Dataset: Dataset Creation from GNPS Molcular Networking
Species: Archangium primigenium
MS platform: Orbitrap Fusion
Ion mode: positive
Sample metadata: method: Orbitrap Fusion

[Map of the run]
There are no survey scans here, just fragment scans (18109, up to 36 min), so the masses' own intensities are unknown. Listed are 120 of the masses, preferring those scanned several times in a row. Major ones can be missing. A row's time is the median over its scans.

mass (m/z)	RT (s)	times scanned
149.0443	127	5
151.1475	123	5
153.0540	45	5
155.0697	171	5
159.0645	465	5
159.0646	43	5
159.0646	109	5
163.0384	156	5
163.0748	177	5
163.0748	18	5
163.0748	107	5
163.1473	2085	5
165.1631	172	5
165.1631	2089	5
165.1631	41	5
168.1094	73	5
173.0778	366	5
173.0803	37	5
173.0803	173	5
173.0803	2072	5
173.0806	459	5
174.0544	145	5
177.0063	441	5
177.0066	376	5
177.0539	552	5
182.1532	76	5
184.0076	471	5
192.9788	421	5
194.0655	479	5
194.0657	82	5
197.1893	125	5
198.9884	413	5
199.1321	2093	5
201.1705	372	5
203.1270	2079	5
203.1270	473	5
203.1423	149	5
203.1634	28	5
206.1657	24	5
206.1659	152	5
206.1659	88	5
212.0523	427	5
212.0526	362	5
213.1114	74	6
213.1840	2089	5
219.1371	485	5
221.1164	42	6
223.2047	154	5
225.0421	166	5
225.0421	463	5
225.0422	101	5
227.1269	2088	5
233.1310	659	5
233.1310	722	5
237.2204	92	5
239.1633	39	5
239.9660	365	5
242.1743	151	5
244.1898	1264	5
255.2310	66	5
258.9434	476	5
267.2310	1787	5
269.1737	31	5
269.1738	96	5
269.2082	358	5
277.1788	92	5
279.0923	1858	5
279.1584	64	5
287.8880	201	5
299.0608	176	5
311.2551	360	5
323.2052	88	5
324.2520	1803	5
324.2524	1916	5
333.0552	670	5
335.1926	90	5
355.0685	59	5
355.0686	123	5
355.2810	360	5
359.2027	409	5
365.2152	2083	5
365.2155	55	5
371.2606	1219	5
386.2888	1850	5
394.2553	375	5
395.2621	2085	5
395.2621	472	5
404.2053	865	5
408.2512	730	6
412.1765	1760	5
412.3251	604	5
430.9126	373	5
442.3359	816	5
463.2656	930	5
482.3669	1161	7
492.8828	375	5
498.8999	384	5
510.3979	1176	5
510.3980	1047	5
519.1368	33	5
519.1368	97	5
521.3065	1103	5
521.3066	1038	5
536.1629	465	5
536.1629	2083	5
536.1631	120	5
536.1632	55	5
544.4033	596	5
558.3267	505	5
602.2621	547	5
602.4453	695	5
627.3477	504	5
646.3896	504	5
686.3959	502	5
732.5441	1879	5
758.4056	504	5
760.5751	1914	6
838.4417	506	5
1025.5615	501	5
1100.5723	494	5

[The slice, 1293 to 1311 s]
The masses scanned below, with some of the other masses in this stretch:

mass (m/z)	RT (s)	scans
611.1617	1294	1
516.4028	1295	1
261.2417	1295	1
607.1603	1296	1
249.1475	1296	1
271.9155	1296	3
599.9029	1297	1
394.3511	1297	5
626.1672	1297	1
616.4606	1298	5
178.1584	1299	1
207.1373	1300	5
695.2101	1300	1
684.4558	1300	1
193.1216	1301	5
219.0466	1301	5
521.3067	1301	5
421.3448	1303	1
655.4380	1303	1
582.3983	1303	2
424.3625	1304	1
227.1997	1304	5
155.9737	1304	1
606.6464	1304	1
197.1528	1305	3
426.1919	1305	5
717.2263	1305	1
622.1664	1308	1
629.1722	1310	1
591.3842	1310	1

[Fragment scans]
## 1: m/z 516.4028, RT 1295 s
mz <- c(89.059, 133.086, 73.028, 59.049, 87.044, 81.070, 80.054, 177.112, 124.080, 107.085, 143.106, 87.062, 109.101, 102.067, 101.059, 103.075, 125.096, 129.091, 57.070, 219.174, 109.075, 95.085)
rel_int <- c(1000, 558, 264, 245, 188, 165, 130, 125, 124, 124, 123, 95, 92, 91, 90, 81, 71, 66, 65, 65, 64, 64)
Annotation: Best ion formula, uncertain: C32H54NO4+. Estimated probability 0.68.
Peak formulas, by exact mass: 57.070 = C4H9+ | 59.049 = C3H7O+ | 73.028 = C3H5O2+ | 81.070 = C6H9+ | 87.044 = C4H7O2+ | 95.085 = C7H11+ | 101.059 = C5H9O2+ | 103.075 = C5H11O2+ | 107.085 = C8H11+ | 109.101 = C8H13+ | 125.096 = C8H13O+ | 129.091 = C7H13O2+ | 143.106 = C8H15O2+ | 219.174 = C15H23O+

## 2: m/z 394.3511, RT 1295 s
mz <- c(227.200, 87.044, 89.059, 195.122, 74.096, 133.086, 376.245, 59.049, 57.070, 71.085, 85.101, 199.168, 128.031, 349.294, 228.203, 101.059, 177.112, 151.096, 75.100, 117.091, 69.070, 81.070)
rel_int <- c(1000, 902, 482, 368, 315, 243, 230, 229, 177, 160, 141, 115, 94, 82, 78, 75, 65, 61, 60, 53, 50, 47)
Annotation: Best ion formula, uncertain: C21H48NO5+. Estimated probability 0.84.
Peak formulas, by exact mass: 57.070 = C4H9+ | 59.049 = C3H7O+ | 69.070 = C5H9+ | 71.085 = C5H11+ | 81.070 = C6H9+ | 85.101 = C6H13+ | 87.044 = C4H7O2+ | 101.059 = C5H9O2+ | 117.091 = C6H13O2+ | 151.096 = C6H15O4+ | 195.122 = C8H19O5+ | 199.168 = C12H23O2+ | 349.294 = C19H41O5+ loss of C2H7N

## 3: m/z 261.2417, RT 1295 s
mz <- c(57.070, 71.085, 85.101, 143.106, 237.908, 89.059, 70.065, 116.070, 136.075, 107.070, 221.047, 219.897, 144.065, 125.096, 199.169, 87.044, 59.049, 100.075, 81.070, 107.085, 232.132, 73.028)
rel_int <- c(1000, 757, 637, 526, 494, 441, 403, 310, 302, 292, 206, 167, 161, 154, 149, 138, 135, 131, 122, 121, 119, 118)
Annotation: Low-mass fragments fit 107.070 C4H11O3+, 89.059 C4H9O2+, 85.101 C6H13+, 71.085 C5H11+, 59.049 C3H7O+, 57.070 C4H9+. Often a marker: 89.059 (polyethylene glycol unit); isomers are possible.

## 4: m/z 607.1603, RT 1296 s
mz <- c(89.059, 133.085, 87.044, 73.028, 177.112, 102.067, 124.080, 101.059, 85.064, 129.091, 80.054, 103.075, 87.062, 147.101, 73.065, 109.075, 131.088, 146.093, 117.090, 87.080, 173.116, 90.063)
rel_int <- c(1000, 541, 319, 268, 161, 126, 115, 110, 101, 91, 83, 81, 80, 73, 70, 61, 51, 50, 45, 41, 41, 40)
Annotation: Best ion formula, uncertain: C26H32NaO15+. Estimated probability 0.56.
Peak formulas, by exact mass: 73.028 = C3H5O2+ | 73.065 = C4H9O+ | 85.064 = C5H9O+ | 87.044 = C4H7O2+ | 87.080 = C5H11O+ | 89.059 = C4H9O2+ | 101.059 = C5H9O2+ | 103.075 = C5H11O2+ | 117.090 = C6H13O2+ | 129.091 = C7H13O2+ | 147.101 = C7H15O3+ | 173.116 = C9H17O3+ | 177.112 = C8H17O4+

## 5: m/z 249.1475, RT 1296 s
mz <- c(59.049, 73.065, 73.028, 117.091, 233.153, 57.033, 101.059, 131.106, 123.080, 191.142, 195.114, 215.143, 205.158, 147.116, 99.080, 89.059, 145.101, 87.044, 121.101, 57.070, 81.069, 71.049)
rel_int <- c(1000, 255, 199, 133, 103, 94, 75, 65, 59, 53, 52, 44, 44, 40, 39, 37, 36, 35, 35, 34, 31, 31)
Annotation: Likely formula C15H20O3 ([M+H]+, ion C15H21O3+). Estimated probability 0.86.
Peak formulas, by exact mass: 57.033 = C3H5O+ | 59.049 = C3H7O+ | 73.028 = C3H5O2+ | 73.065 = C4H9O+ | 101.059 = C5H9O2+ | 117.091 = C6H13O2+ | 123.080 = C8H11O+ | 131.106 = C7H15O2+ | 191.142 = C13H19O+ loss of C2H2O2 | 205.158 = C14H21O+ loss of CO2

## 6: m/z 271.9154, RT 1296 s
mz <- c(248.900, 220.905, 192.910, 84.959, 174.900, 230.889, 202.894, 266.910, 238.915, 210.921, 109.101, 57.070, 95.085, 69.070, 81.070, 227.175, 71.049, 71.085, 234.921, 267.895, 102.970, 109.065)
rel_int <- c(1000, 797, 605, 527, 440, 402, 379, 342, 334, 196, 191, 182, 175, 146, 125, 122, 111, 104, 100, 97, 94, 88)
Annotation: Low-mass fragments fit 71.085 C5H11+, 71.049 C4H7O+, 69.070 C5H9+, 57.070 C4H9+.

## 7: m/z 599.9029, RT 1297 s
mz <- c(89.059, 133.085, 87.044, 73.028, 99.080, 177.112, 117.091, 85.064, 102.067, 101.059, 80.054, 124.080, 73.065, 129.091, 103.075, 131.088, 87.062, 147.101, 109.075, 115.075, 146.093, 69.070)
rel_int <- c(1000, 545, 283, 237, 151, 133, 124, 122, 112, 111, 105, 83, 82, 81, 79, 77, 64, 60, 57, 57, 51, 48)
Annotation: Low-mass fragments fit 147.101 C7H15O3+, 129.091 C7H13O2+, 117.091 C6H13O2+, 115.075 C6H11O2+, 103.075 C5H11O2+, 101.059 C5H9O2+, 99.080 C6H11O+, 89.059 C4H9O2+, 87.044 C4H7O2+, 85.064 C5H9O+, 73.065 C4H9O+, 73.028 C3H5O2+. Often a marker: 89.059 (polyethylene glycol unit); isomers are possible. Formula candidates: C17H13BrCl2N3O12+ 0.12.

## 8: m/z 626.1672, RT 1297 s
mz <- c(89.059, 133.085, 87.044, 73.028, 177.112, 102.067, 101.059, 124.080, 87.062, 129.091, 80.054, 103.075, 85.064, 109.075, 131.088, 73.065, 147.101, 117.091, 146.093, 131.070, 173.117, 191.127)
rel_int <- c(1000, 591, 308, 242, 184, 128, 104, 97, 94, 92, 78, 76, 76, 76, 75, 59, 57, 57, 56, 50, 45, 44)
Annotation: Formula candidates: C20H37NO19P+ 0.67; C31H32NO11S+ 0.32. The first would be C20H36NO19P as [M+H]+. Assuming C20H37NO19P+: assigned product ions: 191.127 C9H19O4+, 177.112 C8H17O4+, 173.117 C9H17O3+, 147.101 C7H15O3+, 131.070 C6H11O3+, 129.091 C7H13O2+, 117.091 C6H13O2+, 103.075 C5H11O2+, 101.059 C5H9O2+, 89.059 C4H9O2+, 87.044 C4H7O2+, 85.064 C5H9O+, 73.065 C4H9O+, 73.028 C3H5O2+.

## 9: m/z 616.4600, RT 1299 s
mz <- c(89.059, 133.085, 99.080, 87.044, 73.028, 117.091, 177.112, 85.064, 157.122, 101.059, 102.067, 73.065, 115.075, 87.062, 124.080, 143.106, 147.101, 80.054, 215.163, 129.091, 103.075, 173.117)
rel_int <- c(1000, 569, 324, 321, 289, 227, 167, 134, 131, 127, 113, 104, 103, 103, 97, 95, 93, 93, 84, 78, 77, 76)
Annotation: Likely formula C30H62O11 ([M+NH4]+, ion C30H66NO11+). Estimated probability 0.88.
Peak formulas, by exact mass: 73.028 = C3H5O2+ | 73.065 = C4H9O+ | 85.064 = C5H9O+ | 87.044 = C4H7O2+ | 89.059 = C4H9O2+ | 99.080 = C6H11O+ | 101.059 = C5H9O2+ | 103.075 = C5H11O2+ | 115.075 = C6H11O2+ | 117.091 = C6H13O2+ | 129.091 = C7H13O2+ | 143.106 = C8H15O2+ | 147.101 = C7H15O3+ | 157.122 = C9H17O2+ | 173.117 = C9H17O3+ | 177.112 = C8H17O4+ | 215.163 = C12H23O3+

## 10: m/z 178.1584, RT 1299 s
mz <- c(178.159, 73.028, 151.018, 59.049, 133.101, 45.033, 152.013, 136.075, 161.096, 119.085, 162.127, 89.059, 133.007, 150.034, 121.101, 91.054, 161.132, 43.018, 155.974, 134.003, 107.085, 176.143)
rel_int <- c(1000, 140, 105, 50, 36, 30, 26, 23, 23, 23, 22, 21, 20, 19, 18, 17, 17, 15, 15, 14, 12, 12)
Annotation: Likely formula C12H19N ([M+H]+, ion C12H20N+).

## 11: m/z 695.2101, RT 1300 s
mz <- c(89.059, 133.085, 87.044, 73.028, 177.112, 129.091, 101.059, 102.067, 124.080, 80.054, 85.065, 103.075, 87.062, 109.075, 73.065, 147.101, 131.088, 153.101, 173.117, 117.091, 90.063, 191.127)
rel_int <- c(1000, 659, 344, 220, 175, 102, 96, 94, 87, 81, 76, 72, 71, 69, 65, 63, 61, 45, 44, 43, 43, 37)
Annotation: Formula candidates: C39H35O12+ 0.58. The first would be C39H34O12 as [M+H]+. Assuming C39H35O12+: fragment formulas: 177.112 C8H17O4+, 173.117 C9H17O3+, 147.101 C7H15O3+, 129.091 C7H13O2+, 117.091 C6H13O2+, 103.075 C5H11O2+, 101.059 C5H9O2+, 89.059 C4H9O2+, 87.044 C4H7O2+, 85.065 C5H9O+, 73.065 C4H9O+, 73.028 C3H5O2+.

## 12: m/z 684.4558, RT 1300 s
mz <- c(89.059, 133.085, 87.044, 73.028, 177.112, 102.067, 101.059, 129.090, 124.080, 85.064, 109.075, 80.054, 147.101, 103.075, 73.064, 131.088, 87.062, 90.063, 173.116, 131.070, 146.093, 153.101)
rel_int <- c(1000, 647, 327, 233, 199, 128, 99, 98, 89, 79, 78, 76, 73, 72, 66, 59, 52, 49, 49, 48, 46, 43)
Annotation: Low-mass fragments fit 147.101 C7H15O3+, 129.090 C7H13O2+, 103.075 C5H11O2+, 101.059 C5H9O2+, 89.059 C4H9O2+, 87.044 C4H7O2+, 85.064 C5H9O+, 73.064 C4H9O+, 73.028 C3H5O2+. Often a marker: 89.059 (polyethylene glycol unit); isomers are possible. Formula candidates: C37H67NO8P+ 0.19.

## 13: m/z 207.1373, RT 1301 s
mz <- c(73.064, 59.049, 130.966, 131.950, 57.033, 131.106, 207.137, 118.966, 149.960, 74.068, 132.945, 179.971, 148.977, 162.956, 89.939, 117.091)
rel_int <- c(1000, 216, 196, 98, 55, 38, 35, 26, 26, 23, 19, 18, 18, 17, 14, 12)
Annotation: Best ion formula, uncertain: C13H19O2+. Estimated probability 0.84.
Peak formulas, by exact mass: 57.033 = C3H5O+ | 59.049 = C3H7O+ | 73.064 = C4H9O+ | 207.137 = C13H19O2+ precursor

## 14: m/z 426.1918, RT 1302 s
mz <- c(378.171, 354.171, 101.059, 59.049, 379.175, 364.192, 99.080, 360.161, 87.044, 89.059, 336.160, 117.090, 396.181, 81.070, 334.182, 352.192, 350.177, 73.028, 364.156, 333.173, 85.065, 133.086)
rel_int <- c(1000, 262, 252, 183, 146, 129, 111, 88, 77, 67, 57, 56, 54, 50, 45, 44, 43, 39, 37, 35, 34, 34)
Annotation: Low-mass fragments fit 117.090 C6H13O2+, 101.059 C5H9O2+, 99.080 C6H11O+, 89.059 C4H9O2+, 87.044 C4H7O2+, 81.070 C6H9+, 59.049 C3H7O+.

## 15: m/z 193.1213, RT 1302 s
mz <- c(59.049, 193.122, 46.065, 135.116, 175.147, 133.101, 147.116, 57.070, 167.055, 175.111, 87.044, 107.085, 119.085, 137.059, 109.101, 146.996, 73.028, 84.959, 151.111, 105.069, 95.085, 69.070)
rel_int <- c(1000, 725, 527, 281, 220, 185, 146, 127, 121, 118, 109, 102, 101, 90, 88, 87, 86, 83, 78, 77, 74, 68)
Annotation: Likely formula C12H16O2 ([M+H]+, ion C12H17O2+). Estimated probability 0.87.
Peak formulas, by exact mass: 57.070 = C4H9+ | 59.049 = C3H7O+ | 69.070 = C5H9+ | 73.028 = C3H5O2+ | 87.044 = C4H7O2+ | 95.085 = C7H11+ loss of C5H6O2 | 105.069 = C8H9+ loss of C4H8O2 | 107.085 = C8H11+ loss of C4H6O2 | 109.101 = C8H13+ loss of C4H4O2 | 119.085 = C9H11+ loss of C3H6O2 | 135.116 = C10H15+ loss of C2H2O2 | 137.059 = C8H9O2+ loss of C4H8 | 147.116 = C11H15+ loss of CH2O2 | 151.111 = C10H15O+ loss of C2H2O | 175.111 = C12H15O+ loss of H2O | 193.122 = C12H17O2+ precursor

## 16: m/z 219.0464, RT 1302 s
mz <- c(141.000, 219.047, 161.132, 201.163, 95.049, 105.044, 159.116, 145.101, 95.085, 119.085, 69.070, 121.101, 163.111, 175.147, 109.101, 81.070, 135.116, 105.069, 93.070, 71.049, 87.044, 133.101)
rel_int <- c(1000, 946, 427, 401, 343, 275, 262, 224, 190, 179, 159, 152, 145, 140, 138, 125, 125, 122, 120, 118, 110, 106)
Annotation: Best structure, with high confidence: Diphenylsulfone, O=S(=O)(c1ccccc1)c1ccccc1 (C12H10O2S, [M+H]+).

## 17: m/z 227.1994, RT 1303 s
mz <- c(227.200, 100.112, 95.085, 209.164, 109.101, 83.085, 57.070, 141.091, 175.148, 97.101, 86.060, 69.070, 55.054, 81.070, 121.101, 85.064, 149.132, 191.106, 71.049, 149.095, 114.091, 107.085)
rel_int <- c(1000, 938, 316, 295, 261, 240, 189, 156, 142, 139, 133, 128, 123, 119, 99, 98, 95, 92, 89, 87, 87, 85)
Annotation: Likely formula C14H26O2 ([M+H]+, ion C14H27O2+). Estimated probability 0.97.
Peak formulas, by exact mass: 55.054 = C4H7+ | 57.070 = C4H9+ | 69.070 = C5H9+ | 71.049 = C4H7O+ | 81.070 = C6H9+ | 83.085 = C6H11+ | 85.064 = C5H9O+ | 95.085 = C7H11+ | 97.101 = C7H13+ | 107.085 = C8H11+ | 109.101 = C8H13+ | 121.101 = C9H13+ | 141.091 = C8H13O2+ loss of C6H14 | 149.132 = C11H17+ | 175.148 = C13H19+ | 227.200 = C14H27O2+ precursor

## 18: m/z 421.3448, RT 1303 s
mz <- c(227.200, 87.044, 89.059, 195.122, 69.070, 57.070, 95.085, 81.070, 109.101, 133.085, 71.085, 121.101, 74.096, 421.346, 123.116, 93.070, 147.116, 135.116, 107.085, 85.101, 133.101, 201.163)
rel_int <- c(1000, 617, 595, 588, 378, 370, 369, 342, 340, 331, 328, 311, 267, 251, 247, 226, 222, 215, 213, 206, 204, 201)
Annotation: Best ion formula, uncertain: C30H45O+. Another ion of the same compound would help confirm this. Estimated probability 0.90.
Peak formulas, by exact mass: 57.070 = C4H9+ | 69.070 = C5H9+ | 71.085 = C5H11+ | 81.070 = C6H9+ | 85.101 = C6H13+ | 93.070 = C7H9+ | 95.085 = C7H11+ | 107.085 = C8H11+ | 109.101 = C8H13+ | 121.101 = C9H13+ | 123.116 = C9H15+ | 135.116 = C10H15+ | 147.116 = C11H15+ | 201.163 = C15H21+ | 421.346 = C30H45O+ precursor

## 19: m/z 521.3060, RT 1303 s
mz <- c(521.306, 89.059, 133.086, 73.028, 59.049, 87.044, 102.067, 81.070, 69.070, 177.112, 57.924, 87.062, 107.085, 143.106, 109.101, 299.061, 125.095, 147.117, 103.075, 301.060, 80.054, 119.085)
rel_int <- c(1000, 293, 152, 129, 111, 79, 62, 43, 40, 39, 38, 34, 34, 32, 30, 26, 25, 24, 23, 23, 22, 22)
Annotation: Low-mass fragments fit 147.117 C11H15+, 143.106 C8H15O2+, 125.095 C8H13O+, 119.085 C9H11+, 109.101 C8H13+, 107.085 C8H11+, 103.075 C5H11O2+, 89.059 C4H9O2+, 87.044 C4H7O2+, 81.070 C6H9+, 73.028 C3H5O2+, 69.070 C5H9+, 59.049 C3H7O+. Often a marker: 89.059 (polyethylene glycol unit); isomers are possible. Formula candidates: C25H49N2O5S2+ 0.10.

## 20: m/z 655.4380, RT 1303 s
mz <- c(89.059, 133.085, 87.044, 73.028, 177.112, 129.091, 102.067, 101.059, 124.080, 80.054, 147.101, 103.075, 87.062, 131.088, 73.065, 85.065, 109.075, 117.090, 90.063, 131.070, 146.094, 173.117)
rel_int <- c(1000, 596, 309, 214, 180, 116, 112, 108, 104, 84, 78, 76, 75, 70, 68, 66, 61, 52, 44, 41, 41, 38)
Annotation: Low-mass fragments fit 147.101 C7H15O3+, 129.091 C7H13O2+, 117.090 C6H13O2+, 103.075 C5H11O2+, 101.059 C5H9O2+, 89.059 C4H9O2+, 87.044 C4H7O2+, 85.065 C5H9O+, 73.065 C4H9O+, 73.028 C3H5O2+. Often a marker: 89.059 (polyethylene glycol unit); isomers are possible. Formula candidates: C36H63O10+ 0.25.

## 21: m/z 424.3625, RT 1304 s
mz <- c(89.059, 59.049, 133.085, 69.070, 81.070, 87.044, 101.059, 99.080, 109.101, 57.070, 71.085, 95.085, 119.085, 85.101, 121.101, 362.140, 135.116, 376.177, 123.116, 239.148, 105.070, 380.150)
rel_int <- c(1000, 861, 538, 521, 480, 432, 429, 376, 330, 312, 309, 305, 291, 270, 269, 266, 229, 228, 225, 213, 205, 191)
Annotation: Low-mass fragments fit 135.116 C10H15+, 123.116 C9H15+, 121.101 C9H13+, 119.085 C9H11+, 109.101 C8H13+, 105.070 C8H9+, 101.059 C5H9O2+, 99.080 C6H11O+, 95.085 C7H11+, 89.059 C4H9O2+, 87.044 C4H7O2+, 85.101 C6H13+, 81.070 C6H9+, 71.085 C5H11+, 69.070 C5H9+, 59.049 C3H7O+, 57.070 C4H9+. Often a marker: 89.059 (polyethylene glycol unit); isomers are possible.

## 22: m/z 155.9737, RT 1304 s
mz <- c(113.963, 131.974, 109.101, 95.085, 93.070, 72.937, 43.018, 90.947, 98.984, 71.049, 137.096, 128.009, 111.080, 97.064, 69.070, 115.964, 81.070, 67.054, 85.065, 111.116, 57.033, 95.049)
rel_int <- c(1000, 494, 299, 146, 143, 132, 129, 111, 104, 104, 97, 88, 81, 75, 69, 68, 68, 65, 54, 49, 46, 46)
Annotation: Probably not a sample metabolite as such: iron adduct ion, FeC4H6NO2+. Estimated probability 0.97.

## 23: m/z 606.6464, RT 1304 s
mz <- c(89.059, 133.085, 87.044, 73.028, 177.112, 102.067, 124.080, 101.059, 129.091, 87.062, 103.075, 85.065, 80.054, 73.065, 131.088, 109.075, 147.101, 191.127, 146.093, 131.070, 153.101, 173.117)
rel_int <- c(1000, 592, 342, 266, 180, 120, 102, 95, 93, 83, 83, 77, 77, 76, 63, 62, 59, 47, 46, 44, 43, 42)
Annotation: Low-mass fragments fit 147.101 C7H15O3+, 129.091 C7H13O2+, 103.075 C5H11O2+, 101.059 C5H9O2+, 89.059 C4H9O2+, 87.044 C4H7O2+, 85.065 C5H9O+, 73.065 C4H9O+, 73.028 C3H5O2+. Often a marker: 89.059 (polyethylene glycol unit); isomers are possible.

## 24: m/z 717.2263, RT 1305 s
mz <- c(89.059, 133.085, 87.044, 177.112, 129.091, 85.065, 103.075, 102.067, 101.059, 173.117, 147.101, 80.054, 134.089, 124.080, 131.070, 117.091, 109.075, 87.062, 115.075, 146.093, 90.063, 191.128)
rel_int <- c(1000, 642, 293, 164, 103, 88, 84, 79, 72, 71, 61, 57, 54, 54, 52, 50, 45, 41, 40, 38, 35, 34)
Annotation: Formula candidates: C24H45O24+ 0.65; C37H37N2O13+ 0.17. The first would be C24H44O24 as [M+H]+. Assuming C24H45O24+: fragments: 177.112 C8H17O4+, 173.117 C9H17O3+, 147.101 C7H15O3+, 131.070 C6H11O3+, 129.091 C7H13O2+, 117.091 C6H13O2+, 103.075 C5H11O2+, 101.059 C5H9O2+, 89.059 C4H9O2+, 87.044 C4H7O2+, 85.065 C5H9O+.

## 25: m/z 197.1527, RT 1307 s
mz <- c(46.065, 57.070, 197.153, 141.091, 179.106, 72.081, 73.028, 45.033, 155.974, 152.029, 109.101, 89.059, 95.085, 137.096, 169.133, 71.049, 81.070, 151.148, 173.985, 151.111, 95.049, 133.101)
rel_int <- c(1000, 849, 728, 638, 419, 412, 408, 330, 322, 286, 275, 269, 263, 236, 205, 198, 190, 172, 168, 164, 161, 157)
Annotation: Neutral losses: CH2O2 to 151.148, C2H6O to 151.111, C4H8 to 141.091. Low-mass fragments fit 169.133 C9H17N2O+, 151.148 C11H19+, 151.111 C10H15O+, 141.091 C8H13O2+, 137.096 C9H13O+, 109.101 C8H13+, 95.085 C7H11+, 95.049 C6H7O+, 89.059 C4H9O2+, 81.070 C6H9+, 73.028 C3H5O2+, 71.049 C4H7O+, 57.070 C4H9+, 46.065 C2H8N+, 45.033 C2H5O+. Often a marker: 89.059 (polyethylene glycol unit); isomers are possible.

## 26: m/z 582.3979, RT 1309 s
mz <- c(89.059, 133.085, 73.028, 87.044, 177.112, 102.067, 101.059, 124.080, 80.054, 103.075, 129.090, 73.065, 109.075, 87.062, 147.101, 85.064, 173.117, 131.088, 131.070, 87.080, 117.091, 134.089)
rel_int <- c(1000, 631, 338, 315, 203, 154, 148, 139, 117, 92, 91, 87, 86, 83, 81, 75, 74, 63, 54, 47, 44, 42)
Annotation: Formula candidates: C32H56NO8+ 0.64. Assuming C32H56NO8+: assigned ions: 173.117 C9H17O3+, 147.101 C7H15O3+, 131.070 C6H11O3+, 129.090 C7H13O2+, 117.091 C6H13O2+, 103.075 C5H11O2+, 101.059 C5H9O2+, 87.080 C5H11O+, 87.044 C4H7O2+, 85.064 C5H9O+, 73.065 C4H9O+, 73.028 C3H5O2+.

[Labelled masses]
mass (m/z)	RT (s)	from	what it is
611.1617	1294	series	probably an ethoxylated polymer, one of a series with steps of C2H4O
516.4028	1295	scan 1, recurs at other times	tentatively C32H54NO4+ (perhaps background, or a peak's tail)
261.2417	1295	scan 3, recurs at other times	unlabelled (perhaps background, or a peak's tail)
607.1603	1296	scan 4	tentatively C26H32NaO15+
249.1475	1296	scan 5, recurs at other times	probably C15H20O3 [M+H]+ (perhaps background, or a peak's tail)
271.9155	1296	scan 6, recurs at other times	unlabelled (perhaps background, or a peak's tail)
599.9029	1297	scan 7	unlabelled
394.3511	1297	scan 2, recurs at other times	tentatively C21H48NO5+ (perhaps background, or a peak's tail)
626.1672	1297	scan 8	unlabelled
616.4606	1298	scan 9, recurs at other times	probably C30H62O11 [M+NH4]+ (perhaps background, or a peak's tail)
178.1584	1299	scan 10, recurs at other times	probably C12H19N [M+H]+ (perhaps background, or a peak's tail)
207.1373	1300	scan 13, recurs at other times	tentatively C13H19O2+ (perhaps background, or a peak's tail)
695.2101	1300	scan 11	unlabelled
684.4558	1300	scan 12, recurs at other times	unlabelled (perhaps background, or a peak's tail)
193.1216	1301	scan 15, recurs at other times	probably C12H16O2 [M+H]+ (perhaps background, or a peak's tail)
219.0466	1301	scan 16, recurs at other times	likely Diphenylsulfone, C12H10O2S [M+H]+, usually a lab contaminant (perhaps background, or a peak's tail)
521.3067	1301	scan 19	unlabelled
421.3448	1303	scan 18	tentatively C30H45O+
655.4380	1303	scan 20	unlabelled
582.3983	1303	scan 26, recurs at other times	unlabelled (perhaps background, or a peak's tail)
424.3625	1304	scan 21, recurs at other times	unlabelled (perhaps background, or a peak's tail)
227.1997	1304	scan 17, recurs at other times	probably C14H26O2 [M+H]+ (perhaps background, or a peak's tail)
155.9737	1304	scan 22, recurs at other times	probably an iron adduct ion (perhaps background, or a peak's tail)
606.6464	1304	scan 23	unlabelled
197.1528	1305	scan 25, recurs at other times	unlabelled (perhaps background, or a peak's tail)
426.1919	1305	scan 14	unlabelled
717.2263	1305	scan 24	unlabelled
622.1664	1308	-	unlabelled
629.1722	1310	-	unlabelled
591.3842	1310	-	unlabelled